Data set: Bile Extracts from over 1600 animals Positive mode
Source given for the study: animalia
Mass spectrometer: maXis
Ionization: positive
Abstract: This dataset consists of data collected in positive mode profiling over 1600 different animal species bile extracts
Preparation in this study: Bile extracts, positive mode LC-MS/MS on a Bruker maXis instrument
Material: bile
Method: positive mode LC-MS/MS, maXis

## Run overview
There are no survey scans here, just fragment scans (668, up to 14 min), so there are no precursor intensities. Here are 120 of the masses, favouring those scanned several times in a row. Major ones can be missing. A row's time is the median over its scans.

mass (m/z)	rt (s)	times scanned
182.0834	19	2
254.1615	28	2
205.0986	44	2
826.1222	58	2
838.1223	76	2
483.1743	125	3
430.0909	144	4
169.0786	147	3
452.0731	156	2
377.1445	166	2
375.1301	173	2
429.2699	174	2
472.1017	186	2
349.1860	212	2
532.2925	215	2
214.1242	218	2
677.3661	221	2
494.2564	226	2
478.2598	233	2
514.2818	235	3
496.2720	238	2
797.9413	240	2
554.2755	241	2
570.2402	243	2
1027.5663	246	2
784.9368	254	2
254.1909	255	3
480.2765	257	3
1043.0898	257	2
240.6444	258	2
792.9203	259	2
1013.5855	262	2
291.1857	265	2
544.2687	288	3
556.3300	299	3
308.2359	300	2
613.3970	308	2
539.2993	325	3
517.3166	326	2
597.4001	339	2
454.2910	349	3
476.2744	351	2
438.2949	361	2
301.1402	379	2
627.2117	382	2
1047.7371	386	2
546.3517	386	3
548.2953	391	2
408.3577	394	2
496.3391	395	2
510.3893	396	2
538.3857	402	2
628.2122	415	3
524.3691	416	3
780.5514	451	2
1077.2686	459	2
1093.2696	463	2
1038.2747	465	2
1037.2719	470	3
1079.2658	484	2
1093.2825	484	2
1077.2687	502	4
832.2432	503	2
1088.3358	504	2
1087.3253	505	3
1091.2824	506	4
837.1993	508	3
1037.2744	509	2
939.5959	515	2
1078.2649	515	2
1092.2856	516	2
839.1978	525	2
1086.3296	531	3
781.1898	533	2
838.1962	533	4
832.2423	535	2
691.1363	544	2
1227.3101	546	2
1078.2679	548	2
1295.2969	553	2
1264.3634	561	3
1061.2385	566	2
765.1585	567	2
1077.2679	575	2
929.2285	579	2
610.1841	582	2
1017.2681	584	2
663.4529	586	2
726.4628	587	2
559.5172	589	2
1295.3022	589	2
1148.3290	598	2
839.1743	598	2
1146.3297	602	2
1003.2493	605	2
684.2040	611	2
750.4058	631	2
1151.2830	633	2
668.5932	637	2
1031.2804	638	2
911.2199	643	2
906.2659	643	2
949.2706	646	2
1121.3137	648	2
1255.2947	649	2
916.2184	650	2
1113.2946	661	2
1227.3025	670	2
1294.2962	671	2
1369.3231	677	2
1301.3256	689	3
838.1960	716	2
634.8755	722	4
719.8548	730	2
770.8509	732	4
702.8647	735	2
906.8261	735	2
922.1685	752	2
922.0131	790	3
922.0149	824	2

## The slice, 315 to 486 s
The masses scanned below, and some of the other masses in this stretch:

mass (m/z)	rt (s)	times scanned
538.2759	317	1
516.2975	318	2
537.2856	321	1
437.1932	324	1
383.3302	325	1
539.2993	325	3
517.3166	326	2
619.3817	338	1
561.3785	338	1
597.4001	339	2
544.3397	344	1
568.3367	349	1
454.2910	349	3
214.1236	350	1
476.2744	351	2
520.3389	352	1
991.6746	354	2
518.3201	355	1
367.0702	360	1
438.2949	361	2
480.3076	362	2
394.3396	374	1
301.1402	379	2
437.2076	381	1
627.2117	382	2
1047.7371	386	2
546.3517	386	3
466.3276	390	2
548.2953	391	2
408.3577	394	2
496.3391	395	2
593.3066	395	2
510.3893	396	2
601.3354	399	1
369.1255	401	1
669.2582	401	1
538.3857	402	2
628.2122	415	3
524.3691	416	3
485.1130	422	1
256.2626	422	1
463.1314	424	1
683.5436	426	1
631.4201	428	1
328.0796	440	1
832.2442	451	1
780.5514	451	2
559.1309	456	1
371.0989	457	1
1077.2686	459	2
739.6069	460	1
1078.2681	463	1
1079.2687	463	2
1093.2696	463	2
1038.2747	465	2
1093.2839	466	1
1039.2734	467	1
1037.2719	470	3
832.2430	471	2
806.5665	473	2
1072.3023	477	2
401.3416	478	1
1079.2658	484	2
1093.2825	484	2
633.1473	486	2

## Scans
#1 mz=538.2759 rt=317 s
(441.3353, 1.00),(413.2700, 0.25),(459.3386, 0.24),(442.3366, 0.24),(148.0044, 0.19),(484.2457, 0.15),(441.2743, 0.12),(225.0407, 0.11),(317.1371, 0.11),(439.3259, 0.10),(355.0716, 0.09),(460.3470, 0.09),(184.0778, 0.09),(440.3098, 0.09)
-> Ion formula C26H45NNaO7S+; adduct and structure open. A better scan would help confirm this. Some main peaks are unassigned, so the spectrum may be mixed.

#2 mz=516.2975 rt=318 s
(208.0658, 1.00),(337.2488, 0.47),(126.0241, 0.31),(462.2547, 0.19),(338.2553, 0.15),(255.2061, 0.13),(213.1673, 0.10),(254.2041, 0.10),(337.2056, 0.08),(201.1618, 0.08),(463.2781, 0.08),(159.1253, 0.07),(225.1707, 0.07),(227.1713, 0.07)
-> Likely CC(CCC(=O)NCCS(=O)(=O)O)C1C(O)CC2C3C(O)CC4CC(O)CCC4(C)C3CCC21C or a close isomer (C26H45NO7S, [M+H]+). Class: Steroids and steroid derivatives.
Peak formulas, by exact mass: 126.0241 C2H8NO3S+ | 208.0658 C7H14NO4S+ | 213.1673 C13H25S+ | 462.2547 C22H40NO7S+ (loss of C4H6)
Structure candidates for C26H45NO7S [M+H]+, most likely first: CC(CCC(=O)NCCS(=O)(=O)O)C1C(O)CC2C3C(O)CC4CC(O)CCC4(C)C3CCC21C: 0.45 | Taurocholic acid, CC(CCC(=O)NCCS(=O)(=O)O)C1CCC2C3C(O)CC4CC(O)CCC4(C)C3CC(O)C12C: 0.07 | CC(CCC(=O)NCCS(=O)(=O)O)C1CCC2C3(O)CCC4CC(O)CCC4(C)C3CC(O)C12C: 0.04 | CC(CCC(=O)NCCS(=O)(=O)O)C1CCC2(O)C3C(O)CC4CC(O)CCC4(C)C3CCC12C: 0.04 | something else: 0.40

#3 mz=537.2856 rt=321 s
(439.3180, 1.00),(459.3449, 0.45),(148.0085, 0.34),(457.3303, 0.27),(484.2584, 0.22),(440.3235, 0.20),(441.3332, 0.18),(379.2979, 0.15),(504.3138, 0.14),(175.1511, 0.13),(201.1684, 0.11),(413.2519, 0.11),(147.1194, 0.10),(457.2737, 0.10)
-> Tentative composition C27H46NaO7S+. A better scan would help confirm this.
Peak formulas, by exact mass: 147.1194 C8H19S+ | 175.1511 C10H23S+ | 201.1684 C12H25S+ | 379.2979 C25H40NaO+ (loss of C2H6O6S) | 439.3180 C27H44NaO3+ (loss of H2O4S) | 441.3332 C27H46NaO3+ (loss of O4S) | 457.2737 C26H42NaO3S+ (loss of CH4O4) | 457.3303 C27H46NaO4+ (loss of SO3)

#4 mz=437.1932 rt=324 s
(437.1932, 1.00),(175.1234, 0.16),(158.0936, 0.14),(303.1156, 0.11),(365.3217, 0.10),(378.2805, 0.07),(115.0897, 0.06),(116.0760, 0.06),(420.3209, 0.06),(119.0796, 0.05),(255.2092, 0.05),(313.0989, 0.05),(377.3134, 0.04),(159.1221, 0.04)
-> Tentative composition C24H30NaO6+. A better scan would help confirm this.

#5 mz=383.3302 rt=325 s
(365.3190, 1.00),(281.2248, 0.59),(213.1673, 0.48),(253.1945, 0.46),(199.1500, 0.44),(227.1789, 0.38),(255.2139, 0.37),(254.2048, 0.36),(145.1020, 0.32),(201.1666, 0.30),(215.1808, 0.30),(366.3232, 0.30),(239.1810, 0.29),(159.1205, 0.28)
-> Ion C27H43O+, likely [M+H-2H2O]+ of C27H46O3; structure open. Class: Steroids and steroid derivatives.
Peak formulas, by exact mass: 145.1020 C11H13+ | 199.1500 C15H19+ (loss of C12H24O) | 201.1666 C15H21+ (loss of C12H22O) | 215.1808 C16H23+ (loss of C11H20O) | 227.1789 C17H23+ (loss of C10H20O) | 239.1810 C18H23+ (loss of C9H20O) | 253.1945 C19H25+ (loss of C8H18O) | 255.2139 C19H27+ (loss of C8H16O) | 281.2248 C21H29+ (loss of C6H14O) | 365.3190 C27H41+ (loss of H2O)
Structure candidates for C27H46O3 [M+H-2H2O]+, most likely first: CC(C)=CCCC(C)C1CCC2C3C(O)CC4CC(O)CCC4(C)C3CC(O)C12C: 0.11 | something else: 0.89

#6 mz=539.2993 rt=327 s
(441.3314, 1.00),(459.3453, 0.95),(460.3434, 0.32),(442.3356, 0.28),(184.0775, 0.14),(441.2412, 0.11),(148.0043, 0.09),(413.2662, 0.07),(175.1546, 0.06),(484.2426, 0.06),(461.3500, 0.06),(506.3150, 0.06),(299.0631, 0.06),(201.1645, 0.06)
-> Ion C27H48NaO7S+, likely [M+Na]+ of C27H48O7S; structure open. Class: Steroids and steroid derivatives.
Peak formulas, by exact mass: 441.3314 C27H46NaO3+ (loss of H2O4S) | 459.3453 C27H48NaO4+ (loss of SO3)

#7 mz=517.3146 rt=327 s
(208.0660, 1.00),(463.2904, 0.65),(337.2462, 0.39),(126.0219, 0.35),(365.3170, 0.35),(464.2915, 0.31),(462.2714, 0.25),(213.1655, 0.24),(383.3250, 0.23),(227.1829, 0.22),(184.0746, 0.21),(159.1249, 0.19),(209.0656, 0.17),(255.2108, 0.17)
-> Appears at about the same time as scan 6, and the two masses fit one molecule, C27H48O7S, as [M+Na]+ there and [M+H]+ here. That would make the ion C27H49O7S+.
Peak formulas, by exact mass: 213.1655 C16H21+ | 255.2108 C19H27+ | 463.2904 C27H43O4S+ (loss of 3 H2O)

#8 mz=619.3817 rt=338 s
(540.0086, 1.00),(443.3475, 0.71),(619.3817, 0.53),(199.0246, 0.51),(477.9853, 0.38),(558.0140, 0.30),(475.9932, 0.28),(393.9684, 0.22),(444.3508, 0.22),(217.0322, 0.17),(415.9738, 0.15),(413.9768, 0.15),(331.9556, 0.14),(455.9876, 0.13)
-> Tentative composition C33H56NaO9+. Some main peaks are unassigned, so the spectrum may be mixed.

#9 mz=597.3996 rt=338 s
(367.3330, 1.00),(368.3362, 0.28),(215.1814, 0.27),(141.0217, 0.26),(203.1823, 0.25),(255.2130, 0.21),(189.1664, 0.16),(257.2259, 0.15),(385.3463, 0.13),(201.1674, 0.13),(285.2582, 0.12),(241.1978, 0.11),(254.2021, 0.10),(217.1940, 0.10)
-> Ion C33H57O9+, likely [M+H]+ of C33H56O9; structure open.

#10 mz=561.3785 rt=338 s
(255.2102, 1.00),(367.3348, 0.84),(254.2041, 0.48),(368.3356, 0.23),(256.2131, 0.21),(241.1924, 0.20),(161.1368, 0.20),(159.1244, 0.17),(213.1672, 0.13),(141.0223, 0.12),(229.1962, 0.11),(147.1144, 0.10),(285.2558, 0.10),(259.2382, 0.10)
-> Elutes with scan 9, and the two masses fit one molecule, C33H56O9, as [M+H]+ there and [M+H-2H2O]+ here. That would make the ion C33H53O7+.
Peak formulas, by exact mass: 229.1962 C17H25+ | 255.2102 C19H27+ | 285.2558 C21H33+ | 367.3348 C27H43+ (loss of C6H10O7)
Structure candidates for C33H52O7 [M+H]+, most likely first: Vitamin D3 glucosiduronate, C=C1CCC(OC2OC(C(=O)O)C(O)C(O)C2O)CC1=CC=C1CCCC2(C)C1CCC2C(C)CCCC(C)C: 0.22 | something else: 0.78

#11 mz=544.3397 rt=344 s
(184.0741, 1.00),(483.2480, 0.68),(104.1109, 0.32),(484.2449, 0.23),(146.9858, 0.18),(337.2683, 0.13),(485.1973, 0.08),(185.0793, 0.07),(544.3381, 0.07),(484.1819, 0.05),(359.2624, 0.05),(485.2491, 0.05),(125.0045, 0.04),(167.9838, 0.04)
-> Likely the lipid LPC 20:4 (C28H50NO7P, [M+H]+).
Peak formulas, by exact mass: 146.9858 C4H4O4P+ | 184.0741 C5H15NO4P+ | 544.3381 C28H51NO7P+ precursor

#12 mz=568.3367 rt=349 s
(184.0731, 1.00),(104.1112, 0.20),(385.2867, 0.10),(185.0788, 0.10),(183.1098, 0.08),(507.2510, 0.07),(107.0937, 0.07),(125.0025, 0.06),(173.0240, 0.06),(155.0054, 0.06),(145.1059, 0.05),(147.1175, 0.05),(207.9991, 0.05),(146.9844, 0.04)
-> A weak lead: LPC 22:6, C30H50NO7P, [M+H]+.
Peak formulas, by exact mass: 146.9844 C4H4O4P+ | 147.1175 C11H15+ | 184.0731 C5H15NO4P+

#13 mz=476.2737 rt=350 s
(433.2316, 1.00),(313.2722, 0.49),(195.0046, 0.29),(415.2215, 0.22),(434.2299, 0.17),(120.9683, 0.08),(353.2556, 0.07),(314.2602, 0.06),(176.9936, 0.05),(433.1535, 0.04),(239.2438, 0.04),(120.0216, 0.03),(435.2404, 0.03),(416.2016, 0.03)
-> [M+Na]+ of C21H44NO7P. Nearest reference: LPE 16:0; the fit is partial. Class: lysophosphatidylethanolamine.
Peak formulas, by exact mass: 120.9683 C2H2O4P+ | 313.2722 C19H37O3+ (loss of C2H7NNaO4P) | 415.2215 C19H37NaO6P+ (loss of C2H7NO) | 433.2316 C19H39NaO7P+ (loss of C2H5N)

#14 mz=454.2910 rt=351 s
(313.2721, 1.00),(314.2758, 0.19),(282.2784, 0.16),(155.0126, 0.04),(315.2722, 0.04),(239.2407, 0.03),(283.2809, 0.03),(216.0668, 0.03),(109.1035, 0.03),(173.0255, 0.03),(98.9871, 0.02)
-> Appears at about the same time as scan 13, and the two masses fit one molecule, C21H44NO7P, as [M+Na]+ there and [M+H]+ here. Fragments are those of a lysophosphatidylethanolamine. Mass fits LPE 16:0, C21H44NO7P, as [M+H]+.
Peak formulas, by exact mass: 282.2784 C18H36NO+ (loss of C3H9O6P) | 313.2721 C19H37O3+ (loss of C2H8NO4P)

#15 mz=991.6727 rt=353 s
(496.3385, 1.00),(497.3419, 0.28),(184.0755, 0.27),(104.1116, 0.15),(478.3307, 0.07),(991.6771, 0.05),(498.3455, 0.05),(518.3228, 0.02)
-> Ion formula C48H101N2O14P2+; adduct and structure open. Class: Glycerophospholipids.

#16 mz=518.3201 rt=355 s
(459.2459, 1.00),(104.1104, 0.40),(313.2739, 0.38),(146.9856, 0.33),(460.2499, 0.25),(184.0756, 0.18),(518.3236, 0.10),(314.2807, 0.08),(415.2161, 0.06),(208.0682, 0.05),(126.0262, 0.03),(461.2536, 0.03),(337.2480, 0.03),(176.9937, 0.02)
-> [M+Na]+ of LPC 16:0, C24H50NO7P.
Peak formulas, by exact mass: 146.9856 C4H4O4P+ | 313.2739 C19H37O3+ | 459.2459 C21H41NaO7P+ (loss of C3H9N) | 518.3236 C24H50NNaO7P+ precursor

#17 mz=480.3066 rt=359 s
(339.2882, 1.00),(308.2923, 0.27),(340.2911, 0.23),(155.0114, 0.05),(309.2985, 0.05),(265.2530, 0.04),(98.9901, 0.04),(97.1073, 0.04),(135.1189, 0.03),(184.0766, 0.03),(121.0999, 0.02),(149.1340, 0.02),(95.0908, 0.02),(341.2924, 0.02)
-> Level 3: LPE 18:1 | C23H46NO7P | [M+H]+.
Peak formulas, by exact mass: 155.0114 C3H8O5P+ | 265.2530 C18H33O+ | 339.2882 C21H39O3+ (loss of C2H8NO4P)

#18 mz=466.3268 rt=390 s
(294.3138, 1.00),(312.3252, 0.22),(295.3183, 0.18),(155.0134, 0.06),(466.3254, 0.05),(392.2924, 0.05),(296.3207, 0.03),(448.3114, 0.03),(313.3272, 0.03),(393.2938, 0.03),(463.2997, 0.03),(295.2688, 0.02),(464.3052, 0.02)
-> Ion C23H49NO6P+, likely [M+H]+ of C23H48NO6P; structure open. Class: Glycerophospholipids.
Peak formulas, by exact mass: 294.3138 C20H40N+ (loss of C3H9O6P) | 312.3252 C20H42NO+ (loss of C3H7O5P) | 392.2924 C20H43NO4P+ (loss of C3H6O2)
Structure candidates for C23H48NO6P [M+H]+, most likely first: CCCCCCCCC=CCCCCCCCCNCCOP(=O)(O)OCC(O)CO (in silico): 0.09 | something else: 0.91

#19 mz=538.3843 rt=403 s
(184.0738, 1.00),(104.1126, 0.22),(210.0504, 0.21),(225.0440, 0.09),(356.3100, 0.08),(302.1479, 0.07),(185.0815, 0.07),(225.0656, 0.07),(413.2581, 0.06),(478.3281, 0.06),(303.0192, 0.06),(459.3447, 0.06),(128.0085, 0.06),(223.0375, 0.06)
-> Ion C27H57NO7P+, likely [M+H]+ of C27H56NO7P; structure open. A better scan would help confirm this.
Peak formulas, by exact mass: 184.0738 C5H15NO4P+ | 185.0815 C9H13O4+ | 478.3281 C24H49NO6P+ (loss of C3H8O)

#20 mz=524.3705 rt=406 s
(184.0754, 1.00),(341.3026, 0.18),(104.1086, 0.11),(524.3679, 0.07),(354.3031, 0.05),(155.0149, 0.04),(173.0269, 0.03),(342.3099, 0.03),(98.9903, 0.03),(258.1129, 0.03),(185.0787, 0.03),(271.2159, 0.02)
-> Lipid: LPC 18:0 (C26H54NO7P, [M+H]+). The spectrum gives chain length, not branching or attachment site.
Peak formulas, by exact mass: 104.1086 C5H14NO+ | 354.3031 C21H40NO3+ | 524.3679 C26H55NO7P+ precursor

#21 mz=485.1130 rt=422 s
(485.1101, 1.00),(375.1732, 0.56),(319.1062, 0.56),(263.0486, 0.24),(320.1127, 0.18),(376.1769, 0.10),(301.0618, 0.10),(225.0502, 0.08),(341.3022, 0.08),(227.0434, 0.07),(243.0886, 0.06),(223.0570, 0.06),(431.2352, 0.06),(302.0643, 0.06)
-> Tentative composition C23H21F3N2NaO3S+. This ion alone may not settle the call.

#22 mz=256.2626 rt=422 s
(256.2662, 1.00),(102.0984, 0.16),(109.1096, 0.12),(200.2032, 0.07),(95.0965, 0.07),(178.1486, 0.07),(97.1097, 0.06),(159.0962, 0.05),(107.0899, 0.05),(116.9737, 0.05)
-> Tentative composition C16H34NO+. A better scan would help confirm this.

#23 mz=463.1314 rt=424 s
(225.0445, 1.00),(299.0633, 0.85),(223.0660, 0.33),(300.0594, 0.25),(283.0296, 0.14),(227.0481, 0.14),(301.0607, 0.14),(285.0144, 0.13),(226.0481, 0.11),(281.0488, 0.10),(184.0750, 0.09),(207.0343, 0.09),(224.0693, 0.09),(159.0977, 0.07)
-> Likely siloxane background ion.

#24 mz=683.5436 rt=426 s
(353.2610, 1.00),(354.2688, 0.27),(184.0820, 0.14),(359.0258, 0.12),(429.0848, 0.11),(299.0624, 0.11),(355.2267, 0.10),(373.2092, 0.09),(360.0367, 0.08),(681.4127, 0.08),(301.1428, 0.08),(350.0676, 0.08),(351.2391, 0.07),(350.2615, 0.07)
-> Ion formula C38H76NaO8+; adduct and structure open. A better scan would help confirm this. Some main peaks are unassigned, so the spectrum may be mixed.

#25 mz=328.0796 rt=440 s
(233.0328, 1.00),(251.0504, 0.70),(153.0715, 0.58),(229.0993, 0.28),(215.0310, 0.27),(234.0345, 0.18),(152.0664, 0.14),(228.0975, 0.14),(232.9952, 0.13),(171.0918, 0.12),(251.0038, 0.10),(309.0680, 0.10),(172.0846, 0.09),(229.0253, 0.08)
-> Likely calcium adduct ion: CaC13H20O7+. A better scan would help confirm this.

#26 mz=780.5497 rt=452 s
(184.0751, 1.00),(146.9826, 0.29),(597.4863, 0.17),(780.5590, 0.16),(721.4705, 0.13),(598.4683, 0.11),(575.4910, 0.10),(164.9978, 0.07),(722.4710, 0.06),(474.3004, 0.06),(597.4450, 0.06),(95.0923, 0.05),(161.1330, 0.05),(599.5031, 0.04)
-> Ion C44H79NO8P+, likely [M+H]+ of C44H78NO8P; structure open. Class: Glycerophospholipids.
Peak formulas, by exact mass: 161.1330 C12H17+ | 474.3004 C24H45NO6P+ | 722.4710 C40H69NO8P+ (loss of C4H10) | 780.5590 C44H79NO8P+ precursor

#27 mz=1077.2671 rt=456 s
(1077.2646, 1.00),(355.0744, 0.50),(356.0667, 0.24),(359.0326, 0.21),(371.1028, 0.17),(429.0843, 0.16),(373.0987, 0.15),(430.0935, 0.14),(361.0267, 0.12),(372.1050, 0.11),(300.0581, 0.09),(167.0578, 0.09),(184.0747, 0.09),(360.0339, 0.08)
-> Likely siloxane background ion.

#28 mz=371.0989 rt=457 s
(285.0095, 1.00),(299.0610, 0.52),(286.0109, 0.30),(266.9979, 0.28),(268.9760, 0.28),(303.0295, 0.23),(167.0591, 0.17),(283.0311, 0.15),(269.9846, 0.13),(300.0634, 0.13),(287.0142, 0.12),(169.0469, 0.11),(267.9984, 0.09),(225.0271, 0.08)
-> Likely siloxane background ion.

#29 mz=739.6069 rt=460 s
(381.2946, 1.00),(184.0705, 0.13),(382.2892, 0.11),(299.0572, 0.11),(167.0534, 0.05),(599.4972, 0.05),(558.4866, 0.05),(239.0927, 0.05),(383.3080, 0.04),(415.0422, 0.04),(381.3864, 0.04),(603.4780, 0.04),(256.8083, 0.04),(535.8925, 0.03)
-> Ion formula C42H84NaO8+; adduct and structure open. A better scan would help confirm this.

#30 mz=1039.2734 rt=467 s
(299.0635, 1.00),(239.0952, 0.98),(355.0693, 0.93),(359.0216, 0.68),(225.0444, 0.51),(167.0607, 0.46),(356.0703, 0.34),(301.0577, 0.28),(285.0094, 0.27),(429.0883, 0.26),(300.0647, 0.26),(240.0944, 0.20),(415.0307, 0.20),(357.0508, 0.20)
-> Likely siloxane background ion.

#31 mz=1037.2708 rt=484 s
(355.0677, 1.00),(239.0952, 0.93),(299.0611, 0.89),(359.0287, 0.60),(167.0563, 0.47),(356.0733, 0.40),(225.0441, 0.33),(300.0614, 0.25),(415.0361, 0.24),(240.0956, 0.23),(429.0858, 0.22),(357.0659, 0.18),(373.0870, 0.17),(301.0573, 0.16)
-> Likely siloxane background ion.

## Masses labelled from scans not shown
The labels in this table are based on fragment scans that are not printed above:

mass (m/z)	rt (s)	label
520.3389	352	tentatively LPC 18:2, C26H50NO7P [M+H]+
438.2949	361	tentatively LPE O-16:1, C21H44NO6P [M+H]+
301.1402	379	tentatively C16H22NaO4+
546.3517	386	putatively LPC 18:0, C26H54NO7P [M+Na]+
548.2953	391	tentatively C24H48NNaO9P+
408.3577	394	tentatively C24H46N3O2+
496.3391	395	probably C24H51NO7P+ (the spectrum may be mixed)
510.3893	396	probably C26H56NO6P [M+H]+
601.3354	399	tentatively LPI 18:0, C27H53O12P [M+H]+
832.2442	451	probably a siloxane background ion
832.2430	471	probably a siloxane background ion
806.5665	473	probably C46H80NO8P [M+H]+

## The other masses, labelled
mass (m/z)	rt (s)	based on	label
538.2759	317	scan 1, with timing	probably [M+Na]+ of the molecule that gives 516.2975 (C26H45NO7S)
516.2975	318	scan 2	likely CC(CCC(=O)NCCS(=O)(=O)O)C1C(O)CC2C3C(O)CC4CC(O)CCC4(C)C3CCC21C or an isomer, C26H45NO7S [M+H]+
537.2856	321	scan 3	tentatively C27H46NaO7S+
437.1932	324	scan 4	tentatively C24H30NaO6+
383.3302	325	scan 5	probably C27H46O3 [M+H-2H2O]+
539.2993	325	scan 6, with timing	probably [M+Na]+ of the molecule that gives 517.3166 (C27H48O7S)
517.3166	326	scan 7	probably C27H48O7S [M+H]+
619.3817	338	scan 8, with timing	probably [M+Na]+ of the molecule that gives 597.4001 (C33H56O9)
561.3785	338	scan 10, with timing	probably [M+H-2H2O]+ of the molecule that gives 597.4001 (C33H56O9)
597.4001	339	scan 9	probably C33H56O9 [M+H]+
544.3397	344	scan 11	likely LPC 20:4, C28H50NO7P [M+H]+
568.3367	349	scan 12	tentatively LPC 22:6, C30H50NO7P [M+H]+
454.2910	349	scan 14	LPE 16:0, C21H44NO7P [M+H]+
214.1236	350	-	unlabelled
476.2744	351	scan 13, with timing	probably [M+Na]+ of the molecule that gives 454.2910 (LPE 16:0)
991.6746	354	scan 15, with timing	probably [2M+H]+ of the molecule that gives 518.3201 (LPC 16:0)
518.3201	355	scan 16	LPC 16:0, C24H50NO7P [M+Na]+
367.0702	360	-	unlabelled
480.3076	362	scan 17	LPE 18:1, C23H46NO7P [M+H]+
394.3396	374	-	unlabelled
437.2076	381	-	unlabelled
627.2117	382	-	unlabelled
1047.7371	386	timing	probably [2M+H]+ of the molecule that gives 546.3517 (putatively LPC 18:0)
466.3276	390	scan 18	probably C23H48NO6P [M+H]+
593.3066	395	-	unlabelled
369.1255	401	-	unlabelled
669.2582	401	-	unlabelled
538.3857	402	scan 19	probably C27H56NO7P [M+H]+
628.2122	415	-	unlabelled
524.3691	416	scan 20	LPC 18:0, C26H54NO7P [M+H]+
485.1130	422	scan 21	tentatively C23H21F3N2NaO3S+
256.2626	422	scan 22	tentatively C16H34NO+
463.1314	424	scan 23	probably a siloxane background ion
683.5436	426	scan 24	probably C38H76NaO8+ (the spectrum may be mixed)
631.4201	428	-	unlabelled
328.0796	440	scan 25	probably a calcium adduct ion
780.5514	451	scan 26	probably C44H78NO8P [M+H]+
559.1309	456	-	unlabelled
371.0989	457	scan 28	probably a siloxane background ion
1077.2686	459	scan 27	probably a siloxane background ion
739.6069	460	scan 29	probably C42H84NaO8+
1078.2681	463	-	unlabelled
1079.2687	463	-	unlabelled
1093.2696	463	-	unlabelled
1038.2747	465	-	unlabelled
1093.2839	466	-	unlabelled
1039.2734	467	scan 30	probably a siloxane background ion
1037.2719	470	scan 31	probably a siloxane background ion
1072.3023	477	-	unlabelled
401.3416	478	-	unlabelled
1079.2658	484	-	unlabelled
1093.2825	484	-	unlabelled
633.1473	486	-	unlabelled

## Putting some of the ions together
- At 318 s, 2 masses probably come from one molecule, likely CC(CCC(=O)NCCS(=O)(=O)O)C1C(O)CC2C3C(O)CC4CC(O)CCC4(C)C3CCC21C or an isomer (C26H45NO7S): 516.2975 [M+H]+ and 538.2759 [M+Na]+.
- At 326 s, 2 masses probably come from one molecule, C27H48O7S: 517.3166 [M+H]+ and 539.2993 [M+Na]+.
- At 339 s, 3 masses probably come from one molecule, C33H56O9: 597.4001 [M+H]+, 619.3817 [M+Na]+ and 561.3785 [M+H-2H2O]+.
- At 349 s, 2 masses probably come from one molecule, LPE 16:0 (C21H44NO7P): 454.2910 [M+H]+ and 476.2744 [M+Na]+.
- At 355 s, 2 masses probably come from one molecule, LPC 16:0 (C24H50NO7P): 518.3201 [M+Na]+ and 991.6746 [2M+H]+.
- At 386 s, 2 masses probably come from one molecule, putatively LPC 18:0 (C26H54NO7P): 546.3517 [M+Na]+ and 1047.7371 [2M+H]+.